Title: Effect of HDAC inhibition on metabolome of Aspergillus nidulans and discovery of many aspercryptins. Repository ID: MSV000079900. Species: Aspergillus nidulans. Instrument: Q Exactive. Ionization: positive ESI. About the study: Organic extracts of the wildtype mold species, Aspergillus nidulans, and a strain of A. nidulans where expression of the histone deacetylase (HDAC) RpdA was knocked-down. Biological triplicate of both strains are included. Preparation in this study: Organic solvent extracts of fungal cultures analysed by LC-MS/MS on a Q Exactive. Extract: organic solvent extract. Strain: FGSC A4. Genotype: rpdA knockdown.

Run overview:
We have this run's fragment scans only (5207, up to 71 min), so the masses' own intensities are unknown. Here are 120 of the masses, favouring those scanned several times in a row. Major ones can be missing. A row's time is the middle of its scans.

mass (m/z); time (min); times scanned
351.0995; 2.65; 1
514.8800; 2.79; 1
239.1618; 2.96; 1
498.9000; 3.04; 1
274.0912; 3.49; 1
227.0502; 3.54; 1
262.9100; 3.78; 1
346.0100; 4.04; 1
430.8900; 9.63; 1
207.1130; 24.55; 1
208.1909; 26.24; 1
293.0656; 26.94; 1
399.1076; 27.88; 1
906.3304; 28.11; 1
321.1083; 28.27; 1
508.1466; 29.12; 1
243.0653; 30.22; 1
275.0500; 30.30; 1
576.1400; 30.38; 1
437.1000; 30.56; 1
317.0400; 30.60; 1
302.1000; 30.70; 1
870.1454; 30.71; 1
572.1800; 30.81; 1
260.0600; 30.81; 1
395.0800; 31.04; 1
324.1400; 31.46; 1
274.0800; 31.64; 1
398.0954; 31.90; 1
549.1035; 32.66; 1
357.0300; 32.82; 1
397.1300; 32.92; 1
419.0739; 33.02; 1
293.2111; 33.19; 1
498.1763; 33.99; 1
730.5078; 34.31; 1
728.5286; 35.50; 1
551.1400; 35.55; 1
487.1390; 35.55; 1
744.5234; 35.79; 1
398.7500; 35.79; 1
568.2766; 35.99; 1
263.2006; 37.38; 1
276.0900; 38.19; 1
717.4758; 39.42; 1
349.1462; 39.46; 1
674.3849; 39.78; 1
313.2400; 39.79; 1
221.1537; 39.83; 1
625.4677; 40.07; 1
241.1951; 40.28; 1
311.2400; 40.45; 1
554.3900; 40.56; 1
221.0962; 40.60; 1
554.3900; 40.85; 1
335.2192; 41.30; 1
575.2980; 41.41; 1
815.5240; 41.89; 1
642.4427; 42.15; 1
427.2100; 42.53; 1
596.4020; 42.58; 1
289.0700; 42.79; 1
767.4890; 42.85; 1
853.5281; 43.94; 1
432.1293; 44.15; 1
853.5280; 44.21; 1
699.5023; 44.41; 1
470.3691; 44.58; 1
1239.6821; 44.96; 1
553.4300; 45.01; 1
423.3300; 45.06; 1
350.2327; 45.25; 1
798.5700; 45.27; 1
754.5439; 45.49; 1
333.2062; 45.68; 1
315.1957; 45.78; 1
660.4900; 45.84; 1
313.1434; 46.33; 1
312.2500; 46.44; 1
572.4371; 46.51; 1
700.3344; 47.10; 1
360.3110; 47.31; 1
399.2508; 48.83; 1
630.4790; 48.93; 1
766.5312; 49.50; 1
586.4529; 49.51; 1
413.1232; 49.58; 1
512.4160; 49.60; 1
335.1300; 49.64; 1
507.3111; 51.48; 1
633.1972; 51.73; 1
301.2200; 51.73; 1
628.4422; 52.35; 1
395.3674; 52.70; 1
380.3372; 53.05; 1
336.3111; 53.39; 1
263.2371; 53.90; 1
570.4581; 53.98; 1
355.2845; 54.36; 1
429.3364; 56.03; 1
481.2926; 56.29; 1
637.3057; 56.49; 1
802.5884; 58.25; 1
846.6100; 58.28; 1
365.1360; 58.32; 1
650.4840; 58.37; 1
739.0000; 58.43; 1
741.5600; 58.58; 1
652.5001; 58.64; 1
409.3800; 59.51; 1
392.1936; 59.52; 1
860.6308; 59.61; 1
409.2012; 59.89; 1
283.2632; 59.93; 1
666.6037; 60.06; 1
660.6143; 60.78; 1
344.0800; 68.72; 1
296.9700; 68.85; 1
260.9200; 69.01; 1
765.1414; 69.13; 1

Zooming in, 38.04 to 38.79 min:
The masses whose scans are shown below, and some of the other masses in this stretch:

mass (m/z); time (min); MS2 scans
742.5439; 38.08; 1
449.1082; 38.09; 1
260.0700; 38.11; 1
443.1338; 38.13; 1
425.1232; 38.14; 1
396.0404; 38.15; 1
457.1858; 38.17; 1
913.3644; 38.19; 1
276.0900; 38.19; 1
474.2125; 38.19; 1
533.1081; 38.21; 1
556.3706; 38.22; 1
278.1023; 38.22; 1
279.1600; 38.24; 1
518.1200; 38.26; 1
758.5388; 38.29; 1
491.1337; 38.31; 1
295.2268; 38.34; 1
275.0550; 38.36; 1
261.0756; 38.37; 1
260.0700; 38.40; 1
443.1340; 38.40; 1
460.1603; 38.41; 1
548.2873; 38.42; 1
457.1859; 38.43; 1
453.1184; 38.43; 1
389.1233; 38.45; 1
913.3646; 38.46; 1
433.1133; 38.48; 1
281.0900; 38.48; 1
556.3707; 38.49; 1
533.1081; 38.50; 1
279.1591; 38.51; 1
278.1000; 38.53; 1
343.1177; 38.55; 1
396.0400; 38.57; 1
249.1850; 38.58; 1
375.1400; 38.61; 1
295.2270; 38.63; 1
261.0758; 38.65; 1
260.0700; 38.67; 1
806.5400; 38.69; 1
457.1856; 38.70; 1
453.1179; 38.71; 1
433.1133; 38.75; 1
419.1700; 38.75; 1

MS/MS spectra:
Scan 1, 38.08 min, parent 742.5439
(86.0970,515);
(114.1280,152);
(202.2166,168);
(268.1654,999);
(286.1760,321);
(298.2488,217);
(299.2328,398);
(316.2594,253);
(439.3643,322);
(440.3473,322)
Fragment formulas: 268.1654 C13H22N3O3+, 86.0970 C5H12N+. Tentatively Aspercryptin A2, CCCCCCCCCCC(CO)NC(=O)C(CC(N)=O)NC(=O)C(CCCCCC)NC(=O)C(NC(=O)C(NC(=O)C(C)N)C(C)O)C(C)CC or a related isomer (C37H71N7O8, [M+H]+). Confidence 0.51.
Candidates for C37H71N7O8 [M+H]+, with the chance of each: Aspercryptin A2, CCCCCCCCCCC(CO)NC(=O)C(CC(N)=O)NC(=O)C(CCCCCC)NC(=O)C(NC(=O)C(NC(=O)C(C)N)C(C)O)C(C)CC, p=41%; not listed, p=59%

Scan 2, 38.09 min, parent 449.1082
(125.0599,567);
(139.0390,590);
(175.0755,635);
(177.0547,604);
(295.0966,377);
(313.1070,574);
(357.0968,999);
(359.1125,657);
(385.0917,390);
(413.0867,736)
Fragment formulas: 413.0867 C21H17O9+, 359.1125 C19H19O7+, 357.0968 C19H17O7+, 175.0755 C11H11O2+. Composition C21H21O11+; not identified further. Confidence 1.00.

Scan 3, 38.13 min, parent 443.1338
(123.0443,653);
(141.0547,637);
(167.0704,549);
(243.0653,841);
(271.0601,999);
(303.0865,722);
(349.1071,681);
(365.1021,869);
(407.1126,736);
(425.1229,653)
Assigned product ions: 365.1021 C21H17O6+, 271.0601 C15H11O5+. Composition C23H23O9+; not identified further. Confidence 0.99.

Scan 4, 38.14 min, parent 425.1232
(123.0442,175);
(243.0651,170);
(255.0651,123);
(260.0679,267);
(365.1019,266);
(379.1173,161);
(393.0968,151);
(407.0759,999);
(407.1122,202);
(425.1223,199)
Losses from the precursor: H2O to 407.1122, CH4O to 393.0968, CH2O2 to 379.1173, C2H4O2 to 365.1019. Fragments: 407.1122 C23H19O7+, 365.1019 C21H17O6+, 243.0651 C14H11O4+, 123.0442 C7H7O2+. Likely formula C23H20O8 ([M+H]+, ion C23H21O8+). Confidence 0.84.

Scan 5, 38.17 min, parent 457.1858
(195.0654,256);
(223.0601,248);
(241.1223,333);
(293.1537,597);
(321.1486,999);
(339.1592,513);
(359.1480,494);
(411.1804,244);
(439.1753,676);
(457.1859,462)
Assigned ions: 439.1753 C25H27O7+, 321.1486 C21H21O3+, 293.1537 C20H21O2+. Composition C25H29O8+; not identified further. Confidence 1.00.
Candidates for C25H28O8 [M+H]+, with the chance of each: Brasilianoid I, C=C1C2(C)OC(=O)C3(O)C(C)OC(=O)C13C1(C)CCC3(C=CC(=O)OC3(C)C)C(C)=C1C2=O, p=11%; Dehydroaustinol, C=C1C2(C=CC(=O)OC2(C)C)CCC2(C)C13OC14C(=O)OC(C)(C(=C)C12C(=O)OC4C)C3O, p=8%; not listed, p=81%

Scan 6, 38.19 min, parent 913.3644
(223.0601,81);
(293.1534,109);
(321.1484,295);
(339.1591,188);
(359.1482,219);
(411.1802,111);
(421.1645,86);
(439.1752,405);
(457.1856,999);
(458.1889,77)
Peaks explained: 457.1856 C25H29O8+, 439.1752 C25H27O7+, 359.1482 C20H23O6+, 321.1484 C21H21O3+. Composition C50H57O16+; not identified further. Confidence 0.93.

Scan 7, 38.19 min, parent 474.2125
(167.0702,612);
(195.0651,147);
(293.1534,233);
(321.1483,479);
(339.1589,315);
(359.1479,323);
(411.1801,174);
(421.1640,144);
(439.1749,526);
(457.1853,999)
Assigned ions: 457.1853 C25H29O8+, 439.1749 C25H27O7+, 339.1589 C21H23O4+, 321.1483 C21H21O3+, 293.1534 C20H21O2+, 167.0702 C9H11O3+. Likely formula C25H28O8 ([M+NH4]+, ion C25H32NO8+). Confidence 0.99.
Candidates for C25H28O8 [M+NH4]+, with the chance of each: Dehydroaustinol, C=C1C2(C=CC(=O)OC2(C)C)CCC2(C)C13OC14C(=O)OC(C)(C(=C)C12C(=O)OC4C)C3O, p=18%; Brasilianoid I, C=C1C2(C)OC(=O)C3(O)C(C)OC(=O)C13C1(C)CCC3(C=CC(=O)OC3(C)C)C(C)=C1C2=O, p=6%; C=C1C2(C)CC3C4(C)OC(C5OC56C4=CC(=O)OC6(C)C)C3(C)C13C(=O)OC(C)C3(O)C2=O, p=3%; not listed, p=73%

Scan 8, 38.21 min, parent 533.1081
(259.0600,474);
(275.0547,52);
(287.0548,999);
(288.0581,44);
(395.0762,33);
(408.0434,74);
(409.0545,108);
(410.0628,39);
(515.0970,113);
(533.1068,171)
Fragment formulas: 515.0970 C28H19O10+, 409.0545 C21H13O9+, 287.0548 C15H11O6+, 275.0547 C14H11O6+, 259.0600 C14H11O5+. Composition C28H21O11+; not identified further. Confidence 0.99.

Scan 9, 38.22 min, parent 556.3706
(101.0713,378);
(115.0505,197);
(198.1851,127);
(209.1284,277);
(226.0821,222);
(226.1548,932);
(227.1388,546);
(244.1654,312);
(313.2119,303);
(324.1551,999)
Fragments: 324.1551 C15H22N3O5+, 226.1548 C11H20N3O2+. Likely formula C27H49N5O7 ([M+H]+, ion C27H50N5O7+). Confidence 0.93.
Candidates for C27H49N5O7 [M+H]+, with the chance of each: CCCCCCCCCC(O)CC(=O)NC(CC(N)=O)C(=O)NC(CCC(N)=O)C(=O)NC(C=O)CC(C)C, p=46%; CC(C)CC(C=O)NC(=O)C(CCC(N)=O)NC(=O)C(CC(N)=O)NC(=O)CCCCCCCCCCCO, p=7%; CCCCCCCCCCC(O)C(=O)NC(CC(N)=O)C(=O)NC(CCC(N)=O)C(=O)NC(C=O)CC(C)C, p=5%; not listed, p=42%

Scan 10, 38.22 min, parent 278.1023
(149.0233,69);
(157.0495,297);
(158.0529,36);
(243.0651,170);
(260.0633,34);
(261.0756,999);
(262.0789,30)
Assigned ions: 261.0756 C14H13O5+, 243.0651 C14H11O4+, 157.0495 C7H9O4+. Composition C14H16NO5+; not identified further. Confidence 1.00.

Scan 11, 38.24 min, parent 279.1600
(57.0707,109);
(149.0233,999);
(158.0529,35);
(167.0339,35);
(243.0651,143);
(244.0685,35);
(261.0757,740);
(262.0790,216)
Peaks explained: 149.0233 C8H5O3+, 57.0707 C4H9+. Likely formula C16H22O4 ([M+H]+, ion C16H23O4+). Confidence 0.98. Class: Benzene and substituted derivatives.
Candidates for C16H22O4 [M+H]+, with the chance of each: Dibutyl phthalate, CCCCOC(=O)c1ccccc1C(=O)OCCCC, p=20%; Diisobutyl phthalate, CC(C)COC(=O)c1ccccc1C(=O)OCC(C)C, p=12%; Dibutyl terephthalate, CCCCOC(=O)c1ccc(C(=O)OCCCC)cc1, p=5%; not listed, p=63%

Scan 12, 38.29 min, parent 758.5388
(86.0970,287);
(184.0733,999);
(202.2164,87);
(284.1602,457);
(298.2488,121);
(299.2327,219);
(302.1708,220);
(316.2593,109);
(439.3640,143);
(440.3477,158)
Small ions: 86.0970 C5H12N+.

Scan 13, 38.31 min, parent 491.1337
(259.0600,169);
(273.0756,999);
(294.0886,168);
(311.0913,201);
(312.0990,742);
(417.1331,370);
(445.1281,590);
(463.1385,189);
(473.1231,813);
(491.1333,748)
Fragments: 473.1231 C27H21O8+, 445.1281 C26H21O7+, 273.0756 C15H13O5+. Likely formula C27H22O9 ([M+H]+, ion C27H23O9+). Confidence 0.93.

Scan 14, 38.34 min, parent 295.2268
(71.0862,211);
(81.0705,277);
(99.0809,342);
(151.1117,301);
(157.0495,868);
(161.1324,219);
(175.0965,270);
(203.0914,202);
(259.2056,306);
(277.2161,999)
Peaks explained: 277.2161 C18H29O2+, 259.2056 C18H27O+, 161.1324 C12H17+, 151.1117 C10H15O+, 99.0809 C6H11O+, 81.0705 C6H9+. Composition C18H31O3+; not identified further. Confidence 1.00.

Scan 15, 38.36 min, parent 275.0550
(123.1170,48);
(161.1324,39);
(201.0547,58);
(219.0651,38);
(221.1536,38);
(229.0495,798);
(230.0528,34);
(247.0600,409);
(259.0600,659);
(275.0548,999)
Peaks explained: 247.0600 C13H11O5+, 229.0495 C13H9O4+, 201.0547 C12H9O3+. Likely formula C14H10O6 ([M+H]+, ion C14H11O6+). Confidence 0.83.

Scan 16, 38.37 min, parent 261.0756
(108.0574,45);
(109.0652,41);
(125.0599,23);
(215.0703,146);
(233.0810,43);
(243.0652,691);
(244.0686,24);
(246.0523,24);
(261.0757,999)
Assigned product ions: 243.0652 C14H11O4+, 233.0810 C13H13O4+, 215.0703 C13H11O3+. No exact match. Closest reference: (R)Semivioxanthin, COc1cc(O)c2c(O)c3c(cc2c1)CC(C)OC3=O ([M+H]+ 275.0914), shifted by -14.0157 (-CH2). Likely C14H12O5, observed as [M+H]+. Suggests one CH2 fewer (demethylated form or lower homolog). The link is tentative.

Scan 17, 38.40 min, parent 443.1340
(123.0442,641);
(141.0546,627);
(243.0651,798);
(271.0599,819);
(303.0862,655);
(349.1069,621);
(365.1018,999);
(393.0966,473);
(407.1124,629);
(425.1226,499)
Assigned product ions: 407.1124 C23H19O7+, 365.1018 C21H17O6+, 303.0862 C16H15O6+, 271.0599 C15H11O5+, 243.0651 C14H11O4+, 123.0442 C7H7O2+. Composition C23H23O9+; not identified further. Confidence 0.99.

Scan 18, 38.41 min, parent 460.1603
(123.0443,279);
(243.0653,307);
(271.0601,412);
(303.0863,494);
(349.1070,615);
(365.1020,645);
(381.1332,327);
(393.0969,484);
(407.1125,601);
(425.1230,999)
Peaks explained: 425.1230 C23H21O8+, 407.1125 C23H19O7+, 365.1020 C21H17O6+, 349.1070 C21H17O5+. Likely formula C23H22O9 ([M+NH4]+, ion C23H26NO9+). Confidence 0.97.

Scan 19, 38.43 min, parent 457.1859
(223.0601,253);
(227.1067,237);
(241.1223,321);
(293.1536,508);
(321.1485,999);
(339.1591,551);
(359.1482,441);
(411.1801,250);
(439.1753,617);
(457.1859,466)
Assigned product ions: 439.1753 C25H27O7+, 339.1591 C21H23O4+, 321.1485 C21H21O3+. Composition C25H29O8+; not identified further. Confidence 1.00.

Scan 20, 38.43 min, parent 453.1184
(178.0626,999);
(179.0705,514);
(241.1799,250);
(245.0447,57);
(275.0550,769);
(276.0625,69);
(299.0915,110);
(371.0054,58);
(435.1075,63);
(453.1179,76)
Fragments: 435.1075 C24H19O8+, 299.0915 C17H15O5+, 275.0550 C14H11O6+, 245.0447 C13H9O5+, 179.0705 C10H11O3+. Composition C24H21O9+; not identified further. Confidence 0.93.

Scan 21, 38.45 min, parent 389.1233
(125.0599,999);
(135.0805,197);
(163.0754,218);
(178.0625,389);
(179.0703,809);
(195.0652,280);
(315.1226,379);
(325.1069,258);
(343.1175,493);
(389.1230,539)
Fragment formulas: 179.0703 C10H11O3+, 125.0599 C7H9O2+. Composition C20H21O8+; not identified further. Confidence 0.97.
Candidates for C20H20O8 [M+H]+, with the chance of each: Epoxyquinol B, CC1OC2C3=C(C(=O)C4OC4C3O)C1C1C(C)OC=C3C(O)C4OC4C(=O)C321, p=32%; not listed, p=68%

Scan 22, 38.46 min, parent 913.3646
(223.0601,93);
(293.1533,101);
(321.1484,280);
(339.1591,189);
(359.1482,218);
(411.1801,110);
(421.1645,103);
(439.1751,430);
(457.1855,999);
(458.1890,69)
Fragment formulas: 457.1855 C25H29O8+, 439.1751 C25H27O7+, 359.1482 C20H23O6+, 321.1484 C21H21O3+. Composition C50H57O16+; not identified further. Confidence 0.93.

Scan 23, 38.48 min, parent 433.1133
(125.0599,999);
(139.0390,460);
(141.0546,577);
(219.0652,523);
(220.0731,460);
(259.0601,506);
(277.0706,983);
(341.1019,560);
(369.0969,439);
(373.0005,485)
Fragments: 341.1019 C19H17O6+, 277.0706 C14H13O6+, 141.0546 C7H9O3+, 125.0599 C7H9O2+. Composition C21H21O10+; not identified further. Confidence 0.99.

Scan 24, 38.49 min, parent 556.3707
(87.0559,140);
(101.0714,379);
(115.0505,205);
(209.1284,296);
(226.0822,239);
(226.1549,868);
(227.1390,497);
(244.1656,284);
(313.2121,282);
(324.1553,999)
Peaks explained: 324.1553 C15H22N3O5+, 227.1390 C11H19N2O3+, 226.1549 C11H20N3O2+. Likely formula C27H49N5O7 ([M+H]+, ion C27H50N5O7+). Confidence 0.93. Class: Carboxylic acids and derivatives.
Candidates for C27H49N5O7 [M+H]+, with the chance of each: CCCCCCCCCC(O)CC(=O)NC(CC(N)=O)C(=O)NC(CCC(N)=O)C(=O)NC(C=O)CC(C)C, p=46%; CC(C)CC(C=O)NC(=O)C(CCC(N)=O)NC(=O)C(CC(N)=O)NC(=O)CCCCCCCCCCCO, p=7%; CCCCCCCCCCC(O)C(=O)NC(CC(N)=O)C(=O)NC(CCC(N)=O)C(=O)NC(C=O)CC(C)C, p=5%; not listed, p=42%

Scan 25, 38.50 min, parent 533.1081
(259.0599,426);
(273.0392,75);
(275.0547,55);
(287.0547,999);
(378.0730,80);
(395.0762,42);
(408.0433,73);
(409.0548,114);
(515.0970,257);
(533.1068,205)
Fragments: 515.0970 C28H19O10+, 409.0548 C21H13O9+, 287.0547 C15H11O6+, 259.0599 C14H11O5+. Likely formula C28H20O11 ([M+H]+, ion C28H21O11+). Confidence 0.97.
Candidates for C28H20O11 [M+H]+, with the chance of each: CC1CC(=O)c2c(cc3c(-c4c(O)cc(O)c5c(O)c6c(=O)cc(CO)oc6cc45)c(O)cc(O)c3c2O)O1, p=16%; not listed, p=84%

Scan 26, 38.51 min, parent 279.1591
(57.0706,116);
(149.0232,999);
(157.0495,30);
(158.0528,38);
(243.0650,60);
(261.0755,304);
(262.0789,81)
Assigned product ions: 149.0232 C8H5O3+, 57.0706 C4H9+. Likely formula C16H22O4 ([M+H]+, ion C16H23O4+). Confidence 0.98.
Candidates for C16H22O4 [M+H]+, with the chance of each: Dibutyl phthalate, CCCCOC(=O)c1ccccc1C(=O)OCCCC, p=20%; Diisobutyl phthalate, CC(C)COC(=O)c1ccccc1C(=O)OCC(C)C, p=12%; Dibutyl terephthalate, CCCCOC(=O)c1ccc(C(=O)OCCCC)cc1, p=5%; not listed, p=63%

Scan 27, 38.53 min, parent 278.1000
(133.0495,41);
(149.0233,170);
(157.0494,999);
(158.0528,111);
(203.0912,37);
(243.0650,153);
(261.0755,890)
Formula candidates: C12H17NNaO5+ 0.31; C15H17FNOS+ 0.08.

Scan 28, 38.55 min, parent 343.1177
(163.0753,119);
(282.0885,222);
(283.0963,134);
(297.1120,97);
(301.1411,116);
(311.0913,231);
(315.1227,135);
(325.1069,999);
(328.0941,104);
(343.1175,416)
Fragment formulas: 325.1069 C19H17O5+, 311.0913 C18H15O5+. Composition C19H19O6+; not identified further. Confidence 1.00.

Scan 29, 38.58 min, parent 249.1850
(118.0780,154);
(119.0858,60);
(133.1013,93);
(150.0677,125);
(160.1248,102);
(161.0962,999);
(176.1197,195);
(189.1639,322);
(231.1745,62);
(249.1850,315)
Fragments: 189.1639 C14H21+, 161.0962 C11H13O+. Composition C16H25O2+; not identified further. Confidence 1.00.

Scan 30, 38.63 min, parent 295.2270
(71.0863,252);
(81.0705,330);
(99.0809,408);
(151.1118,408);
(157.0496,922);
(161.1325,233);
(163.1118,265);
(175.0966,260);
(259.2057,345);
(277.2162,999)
Fragment formulas: 277.2162 C18H29O2+, 259.2057 C18H27O+, 163.1118 C11H15O+, 151.1118 C10H15O+, 99.0809 C6H11O+, 81.0705 C6H9+. Composition C18H31O3+; not identified further. Confidence 1.00.

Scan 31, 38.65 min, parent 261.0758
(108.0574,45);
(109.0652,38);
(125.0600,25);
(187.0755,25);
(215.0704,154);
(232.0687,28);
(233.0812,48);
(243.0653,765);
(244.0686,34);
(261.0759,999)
Fragments: 243.0653 C14H11O4+, 233.0812 C13H13O4+, 215.0704 C13H11O3+, 109.0652 C7H9O+. Likely formula C14H12O5 ([M+H]+, ion C14H13O5+). Confidence 0.94. Class: Benzodioxins.
Candidates for C14H12O5 [M+H]+, with the chance of each: Gibellulin B, Cc1cc(O)c2c(c1)Oc1c(O)c(O)cc(C)c1O2, p=9%; Gibellulin A, Cc1cc(O)c2c(c1)Oc1c(C)cc(O)c(O)c1O2, p=6%; 4,8-dimethyldibenzo-p-dioxin-1,2,7-triol, Cc1cc2c(cc1O)Oc1c(C)cc(O)c(O)c1O2, p=5%; 2,6,7-trihydroxy-9-methyl-2,9-dihydroxanthen-3-one, CC1C2=CC(O)C(=O)C=C2Oc2cc(O)c(O)cc21, p=5%; CC1=C(c2c(O)cc(C)cc2O)C(O)=CC(=O)C1=O, p=4%; not listed, p=71%

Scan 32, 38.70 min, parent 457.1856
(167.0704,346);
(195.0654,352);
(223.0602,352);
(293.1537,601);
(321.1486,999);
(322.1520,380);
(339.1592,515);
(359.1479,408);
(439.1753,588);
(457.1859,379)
Peaks explained: 439.1753 C25H27O7+, 321.1486 C21H21O3+, 293.1537 C20H21O2+. Composition C25H29O8+; not identified further. Confidence 1.00.
Candidates for C25H28O8 [M+H]+, with the chance of each: Brasilianoid I, C=C1C2(C)OC(=O)C3(O)C(C)OC(=O)C13C1(C)CCC3(C=CC(=O)OC3(C)C)C(C)=C1C2=O, p=11%; Dehydroaustinol, C=C1C2(C=CC(=O)OC2(C)C)CCC2(C)C13OC14C(=O)OC(C)(C(=C)C12C(=O)OC4C)C3O, p=8%; not listed, p=81%

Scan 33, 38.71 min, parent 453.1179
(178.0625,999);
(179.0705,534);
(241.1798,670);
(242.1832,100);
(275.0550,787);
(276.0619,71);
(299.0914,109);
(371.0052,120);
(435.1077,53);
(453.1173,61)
Fragment formulas: 435.1077 C24H19O8+, 299.0914 C17H15O5+, 275.0550 C14H11O6+, 179.0705 C10H11O3+. Likely formula C24H20O9 ([M+H]+, ion C24H21O9+). Confidence 0.92.

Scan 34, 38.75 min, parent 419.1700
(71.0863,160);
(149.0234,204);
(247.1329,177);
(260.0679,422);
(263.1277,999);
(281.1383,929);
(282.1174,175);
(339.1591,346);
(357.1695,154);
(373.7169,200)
Peaks explained: 339.1591 C21H23O4+, 281.1383 C15H21O5+, 263.1277 C15H19O4+, 149.0234 C8H5O3+. Composition C22H27O8+; not identified further. Confidence 1.00.

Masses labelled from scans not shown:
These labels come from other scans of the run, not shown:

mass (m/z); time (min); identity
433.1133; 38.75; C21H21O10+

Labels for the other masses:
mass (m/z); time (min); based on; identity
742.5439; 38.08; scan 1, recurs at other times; tentatively Aspercryptin A2 or an isomer, C37H71N7O8 [M+H]+ (perhaps background, or a peak's tail)
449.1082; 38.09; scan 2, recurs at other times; C21H21O11+ (perhaps background, or a peak's tail)
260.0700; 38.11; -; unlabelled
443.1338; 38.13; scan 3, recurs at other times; C23H23O9+ (perhaps background, or a peak's tail)
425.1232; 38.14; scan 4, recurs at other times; probably C23H20O8 [M+H]+ (perhaps background, or a peak's tail)
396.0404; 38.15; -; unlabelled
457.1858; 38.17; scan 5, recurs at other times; C25H29O8+ (perhaps background, or a peak's tail)
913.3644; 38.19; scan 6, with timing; probably [2M+H]+ of the molecule that gives 474.2125 (C25H28O8)
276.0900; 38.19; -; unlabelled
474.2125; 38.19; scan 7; probably C25H28O8 [M+NH4]+
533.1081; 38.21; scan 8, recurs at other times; C28H21O11+ (perhaps background, or a peak's tail)
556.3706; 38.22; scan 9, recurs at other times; probably C27H49N5O7 [M+H]+ (perhaps background, or a peak's tail)
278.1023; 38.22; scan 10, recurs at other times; C14H16NO5+ (perhaps background, or a peak's tail)
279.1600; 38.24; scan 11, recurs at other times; probably C16H22O4 [M+H]+ (perhaps background, or a peak's tail)
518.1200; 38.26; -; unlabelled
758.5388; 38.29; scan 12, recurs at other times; unlabelled (perhaps background, or a peak's tail)
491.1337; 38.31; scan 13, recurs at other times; probably C27H22O9 [M+H]+ (perhaps background, or a peak's tail)
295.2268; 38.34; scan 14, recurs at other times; C18H31O3+ (perhaps background, or a peak's tail)
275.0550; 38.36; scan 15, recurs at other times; probably C14H10O6 [M+H]+ (perhaps background, or a peak's tail)
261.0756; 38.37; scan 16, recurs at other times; probably C14H12O5 [M+H]+ (perhaps background, or a peak's tail)
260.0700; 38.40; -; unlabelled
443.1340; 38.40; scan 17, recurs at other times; C23H23O9+ (perhaps background, or a peak's tail)
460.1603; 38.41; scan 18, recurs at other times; probably C23H22O9 [M+NH4]+ (perhaps background, or a peak's tail)
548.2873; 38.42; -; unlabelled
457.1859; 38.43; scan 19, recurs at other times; C25H29O8+ (perhaps background, or a peak's tail)
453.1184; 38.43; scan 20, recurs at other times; C24H21O9+ (perhaps background, or a peak's tail)
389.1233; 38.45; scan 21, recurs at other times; C20H21O8+ (perhaps background, or a peak's tail)
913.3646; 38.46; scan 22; C50H57O16+
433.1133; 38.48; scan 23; C21H21O10+
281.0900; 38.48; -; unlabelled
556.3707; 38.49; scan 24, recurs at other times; probably C27H49N5O7 [M+H]+ (perhaps background, or a peak's tail)
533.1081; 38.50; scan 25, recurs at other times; probably C28H20O11 [M+H]+ (perhaps background, or a peak's tail)
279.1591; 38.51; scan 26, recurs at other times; probably C16H22O4 [M+H]+ (perhaps background, or a peak's tail)
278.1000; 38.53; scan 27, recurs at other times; unlabelled (perhaps background, or a peak's tail)
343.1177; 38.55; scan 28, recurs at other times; C19H19O6+ (perhaps background, or a peak's tail)
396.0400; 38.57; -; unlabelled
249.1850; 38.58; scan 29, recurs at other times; C16H25O2+ (perhaps background, or a peak's tail)
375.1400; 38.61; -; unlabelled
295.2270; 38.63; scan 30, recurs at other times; C18H31O3+ (perhaps background, or a peak's tail)
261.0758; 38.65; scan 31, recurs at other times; probably C14H12O5 [M+H]+ (perhaps background, or a peak's tail)
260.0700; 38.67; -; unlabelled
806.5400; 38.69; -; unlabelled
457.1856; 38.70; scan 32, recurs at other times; C25H29O8+ (perhaps background, or a peak's tail)
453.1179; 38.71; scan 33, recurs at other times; probably C24H20O9 [M+H]+ (perhaps background, or a peak's tail)
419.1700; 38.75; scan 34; C22H27O8+

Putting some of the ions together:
- At 38.19 min, 2 masses probably come from one molecule, C25H28O8: 474.2125 [M+NH4]+ and 913.3644 [2M+H]+.